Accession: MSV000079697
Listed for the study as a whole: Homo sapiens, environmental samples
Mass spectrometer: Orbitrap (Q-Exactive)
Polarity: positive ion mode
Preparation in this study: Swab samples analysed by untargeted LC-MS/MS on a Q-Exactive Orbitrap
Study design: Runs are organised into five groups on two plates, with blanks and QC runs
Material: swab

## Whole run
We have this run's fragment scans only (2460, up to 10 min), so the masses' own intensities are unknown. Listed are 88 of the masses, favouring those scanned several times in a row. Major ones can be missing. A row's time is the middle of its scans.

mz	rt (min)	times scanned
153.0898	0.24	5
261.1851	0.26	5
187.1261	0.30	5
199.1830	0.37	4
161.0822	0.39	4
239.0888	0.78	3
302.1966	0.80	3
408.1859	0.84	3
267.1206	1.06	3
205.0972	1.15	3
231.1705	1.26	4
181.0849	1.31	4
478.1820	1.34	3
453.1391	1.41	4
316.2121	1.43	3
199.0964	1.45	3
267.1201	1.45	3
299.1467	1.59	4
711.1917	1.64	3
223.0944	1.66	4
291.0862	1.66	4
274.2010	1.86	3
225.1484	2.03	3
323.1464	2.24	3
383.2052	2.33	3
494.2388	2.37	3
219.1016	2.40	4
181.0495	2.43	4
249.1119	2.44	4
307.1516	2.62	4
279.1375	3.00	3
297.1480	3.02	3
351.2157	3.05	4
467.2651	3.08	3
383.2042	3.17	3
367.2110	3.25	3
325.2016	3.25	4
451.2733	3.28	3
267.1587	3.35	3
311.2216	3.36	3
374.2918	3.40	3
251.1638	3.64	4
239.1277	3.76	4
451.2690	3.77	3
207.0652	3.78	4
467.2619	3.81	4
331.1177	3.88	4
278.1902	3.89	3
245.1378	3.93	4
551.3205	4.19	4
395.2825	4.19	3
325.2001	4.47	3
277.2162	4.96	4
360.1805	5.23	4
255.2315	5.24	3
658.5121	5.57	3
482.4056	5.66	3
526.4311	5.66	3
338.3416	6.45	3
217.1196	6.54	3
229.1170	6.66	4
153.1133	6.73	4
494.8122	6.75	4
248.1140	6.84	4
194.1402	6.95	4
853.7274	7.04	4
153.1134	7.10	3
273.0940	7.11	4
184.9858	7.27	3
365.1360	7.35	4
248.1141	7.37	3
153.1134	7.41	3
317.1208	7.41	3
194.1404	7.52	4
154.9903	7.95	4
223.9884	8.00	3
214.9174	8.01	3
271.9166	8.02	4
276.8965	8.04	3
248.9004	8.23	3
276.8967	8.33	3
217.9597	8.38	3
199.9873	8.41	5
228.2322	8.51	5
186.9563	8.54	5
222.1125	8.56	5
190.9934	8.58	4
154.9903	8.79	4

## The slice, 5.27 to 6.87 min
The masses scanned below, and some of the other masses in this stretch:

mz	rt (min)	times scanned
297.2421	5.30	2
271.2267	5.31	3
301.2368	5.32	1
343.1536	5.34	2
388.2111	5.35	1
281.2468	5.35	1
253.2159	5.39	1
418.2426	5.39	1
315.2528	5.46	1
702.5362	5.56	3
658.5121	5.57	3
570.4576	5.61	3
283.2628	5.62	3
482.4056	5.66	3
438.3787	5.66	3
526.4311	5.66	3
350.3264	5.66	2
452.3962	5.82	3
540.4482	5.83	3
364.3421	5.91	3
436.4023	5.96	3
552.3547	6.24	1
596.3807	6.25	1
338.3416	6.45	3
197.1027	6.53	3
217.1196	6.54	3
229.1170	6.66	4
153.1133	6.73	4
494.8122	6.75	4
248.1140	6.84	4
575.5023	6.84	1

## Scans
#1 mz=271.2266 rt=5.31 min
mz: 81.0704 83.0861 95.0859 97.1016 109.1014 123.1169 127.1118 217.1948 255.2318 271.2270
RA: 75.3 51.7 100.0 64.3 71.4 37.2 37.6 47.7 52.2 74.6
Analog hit: 12-Hydroxy lauric acid | O=C(O)CCCCCCCCCCCO | [M+H]+ | delta +54.0470 | +C4H6. Likely C16H30O3, observed as [M+H]+. Treat the relationship as a lead only.
Peaks:
- 81.0704 C6H9+
- 83.0861 C6H11+
- 95.0859 C7H11+
- 97.1016 C7H13+
- 109.1014 C8H13+
- 123.1169 C9H15+
- 127.1118 C8H15O+
- 217.1948 C16H25+ loss of 3 H2O
- 271.2270 C16H31O3+ precursor

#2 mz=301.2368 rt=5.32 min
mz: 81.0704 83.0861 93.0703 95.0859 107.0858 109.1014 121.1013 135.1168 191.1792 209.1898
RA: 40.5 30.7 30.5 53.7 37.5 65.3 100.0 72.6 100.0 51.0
Tentatively the lipid MG 14:1 (C17H32O4, [M+H]+).
Peaks:
- 81.0704 C6H9+
- 83.0861 C6H11+
- 93.0703 C7H9+
- 95.0859 C7H11+
- 107.0858 C8H11+
- 109.1014 C8H13+
- 135.1168 C10H15+
- 191.1792 C14H23+
- 209.1898 C14H25O+ loss of C3H8O3

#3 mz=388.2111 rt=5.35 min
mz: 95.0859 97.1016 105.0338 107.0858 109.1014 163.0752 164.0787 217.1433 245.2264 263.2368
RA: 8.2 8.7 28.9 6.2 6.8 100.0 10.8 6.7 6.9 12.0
Composition C22H30NO5+; not identified further.
Peaks:
- 95.0859 C7H11+
- 97.1016 C7H13+
- 105.0338 C7H5O+
- 107.0858 C8H11+
- 109.1014 C8H13+
- 163.0752 C10H11O2+
- 217.1433 C11H21O4+

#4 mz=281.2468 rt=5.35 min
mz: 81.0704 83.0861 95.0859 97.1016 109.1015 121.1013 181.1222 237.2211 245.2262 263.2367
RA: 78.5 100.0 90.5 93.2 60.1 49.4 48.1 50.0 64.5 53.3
Composition C18H33O2+; not identified further. Likely class: Fatty Acyls.
Peaks:
- 81.0704 C6H9+
- 83.0861 C6H11+
- 95.0859 C7H11+
- 97.1016 C7H13+
- 109.1015 C8H13+
- 181.1222 C11H17O2+
- 237.2211 C16H29O+ loss of C2H4O
- 245.2262 C18H29+ loss of 2 H2O
- 263.2367 C18H31O+ loss of H2O

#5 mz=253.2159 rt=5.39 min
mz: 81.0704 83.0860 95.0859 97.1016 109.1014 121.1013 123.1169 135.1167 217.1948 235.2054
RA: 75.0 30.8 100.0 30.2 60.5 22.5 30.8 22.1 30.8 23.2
Elutes with scan 1, and together they fit one molecule, C16H30O3, as [M+H]+ there and [M+H-H2O]+ here. So this ion is probably C16H29O2+.
Peaks:
- 81.0704 C6H9+
- 83.0860 C6H11+
- 95.0859 C7H11+
- 97.1016 C7H13+
- 109.1014 C8H13+
- 123.1169 C9H15+
- 135.1167 C10H15+
- 217.1948 C16H25+ loss of 2 H2O
- 235.2054 C16H27O+ loss of H2O

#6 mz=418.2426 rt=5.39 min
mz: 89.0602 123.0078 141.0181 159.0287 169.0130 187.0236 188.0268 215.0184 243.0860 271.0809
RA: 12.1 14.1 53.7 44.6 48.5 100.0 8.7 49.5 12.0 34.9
Likely formula C20H32O8 ([M+NH4]+, ion C20H36NO8+). Likely class: Carboxylic acids and derivatives.
Peaks:
- 89.0602 C4H9O2+
- 141.0181 C6H5O4+
- 159.0287 C6H7O5+
- 169.0130 C7H5O5+
- 187.0236 C7H7O6+
- 215.0184 C8H7O7+
- 243.0860 C11H15O6+

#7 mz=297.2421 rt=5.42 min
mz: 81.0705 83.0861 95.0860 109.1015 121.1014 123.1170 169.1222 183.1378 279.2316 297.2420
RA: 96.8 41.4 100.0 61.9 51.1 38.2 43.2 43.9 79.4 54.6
Composition C18H33O3+; not identified further.
Peaks:
- 81.0705 C6H9+
- 83.0861 C6H11+
- 95.0860 C7H11+
- 109.1015 C8H13+
- 123.1170 C9H15+
- 169.1222 C10H17O2+
- 183.1378 C11H19O2+
- 279.2316 C18H31O2+ loss of H2O
- 297.2420 C18H33O3+ precursor

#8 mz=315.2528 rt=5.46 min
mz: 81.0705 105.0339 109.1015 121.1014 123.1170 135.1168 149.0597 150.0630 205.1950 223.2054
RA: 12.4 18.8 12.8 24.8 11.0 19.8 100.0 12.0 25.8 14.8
Composition C18H35O4+; not identified further. Likely class: Glycerolipids.
Peaks:
- 81.0705 C6H9+
- 105.0339 C7H5O+
- 109.1015 C8H13+
- 123.1170 C9H15+
- 135.1168 C10H15+
- 205.1950 C15H25+
- 223.2054 C15H27O+ loss of C3H8O3

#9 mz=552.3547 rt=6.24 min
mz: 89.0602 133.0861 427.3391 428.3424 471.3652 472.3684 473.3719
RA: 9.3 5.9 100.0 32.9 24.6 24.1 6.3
Fragments with one fitting formula: 133.0861 C6H13O3+, 89.0602 C4H9O2+.

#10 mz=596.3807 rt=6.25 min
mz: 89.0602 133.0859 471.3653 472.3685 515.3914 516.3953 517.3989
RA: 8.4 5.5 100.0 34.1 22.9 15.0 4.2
Fragments with one fitting formula: 133.0859 C6H13O3+, 89.0602 C4H9O2+.

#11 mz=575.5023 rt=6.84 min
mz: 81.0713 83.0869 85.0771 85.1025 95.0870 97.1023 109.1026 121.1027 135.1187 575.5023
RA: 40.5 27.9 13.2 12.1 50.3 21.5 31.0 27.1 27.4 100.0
Ion formula probably C37H67O4+. The call may need more than this one scan.

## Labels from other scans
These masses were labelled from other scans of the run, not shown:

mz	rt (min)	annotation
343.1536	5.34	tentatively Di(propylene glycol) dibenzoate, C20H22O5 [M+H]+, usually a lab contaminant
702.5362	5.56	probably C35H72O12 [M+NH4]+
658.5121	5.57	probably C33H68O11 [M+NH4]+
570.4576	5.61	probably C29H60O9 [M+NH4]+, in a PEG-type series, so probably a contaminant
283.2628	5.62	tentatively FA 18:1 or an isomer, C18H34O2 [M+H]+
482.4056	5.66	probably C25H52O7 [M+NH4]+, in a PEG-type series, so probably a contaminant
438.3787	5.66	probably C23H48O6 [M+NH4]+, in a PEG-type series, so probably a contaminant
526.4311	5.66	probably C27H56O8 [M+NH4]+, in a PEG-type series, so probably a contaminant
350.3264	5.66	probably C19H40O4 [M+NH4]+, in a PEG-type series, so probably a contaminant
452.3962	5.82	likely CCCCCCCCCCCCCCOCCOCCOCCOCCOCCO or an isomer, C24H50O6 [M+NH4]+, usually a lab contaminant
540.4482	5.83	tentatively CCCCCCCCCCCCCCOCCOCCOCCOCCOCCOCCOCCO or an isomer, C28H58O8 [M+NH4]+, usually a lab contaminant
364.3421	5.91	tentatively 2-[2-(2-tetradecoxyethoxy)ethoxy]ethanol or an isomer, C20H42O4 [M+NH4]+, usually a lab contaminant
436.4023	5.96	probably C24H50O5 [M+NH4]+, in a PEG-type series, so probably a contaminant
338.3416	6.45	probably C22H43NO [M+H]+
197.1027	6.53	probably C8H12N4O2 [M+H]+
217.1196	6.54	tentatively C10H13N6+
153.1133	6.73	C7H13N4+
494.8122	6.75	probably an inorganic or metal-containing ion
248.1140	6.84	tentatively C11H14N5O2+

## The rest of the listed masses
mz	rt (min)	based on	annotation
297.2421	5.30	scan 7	C18H33O3+
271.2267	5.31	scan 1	probably C16H30O3 [M+H]+
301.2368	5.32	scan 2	tentatively MG 14:1, C17H32O4 [M+H]+
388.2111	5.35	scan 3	C22H30NO5+
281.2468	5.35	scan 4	C18H33O2+
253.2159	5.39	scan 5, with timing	probably [M+H-H2O]+ of the molecule that gives 271.2267 (C16H30O3)
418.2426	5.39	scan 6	probably C20H32O8 [M+NH4]+
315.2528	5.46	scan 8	C18H35O4+
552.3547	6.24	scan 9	no label
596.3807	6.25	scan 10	no label
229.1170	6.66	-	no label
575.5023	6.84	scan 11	tentatively C37H67O4+

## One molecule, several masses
- At 5.31 min, 2 masses probably come from one molecule, C16H30O3: 271.2267 [M+H]+ and 253.2159 [M+H-H2O]+.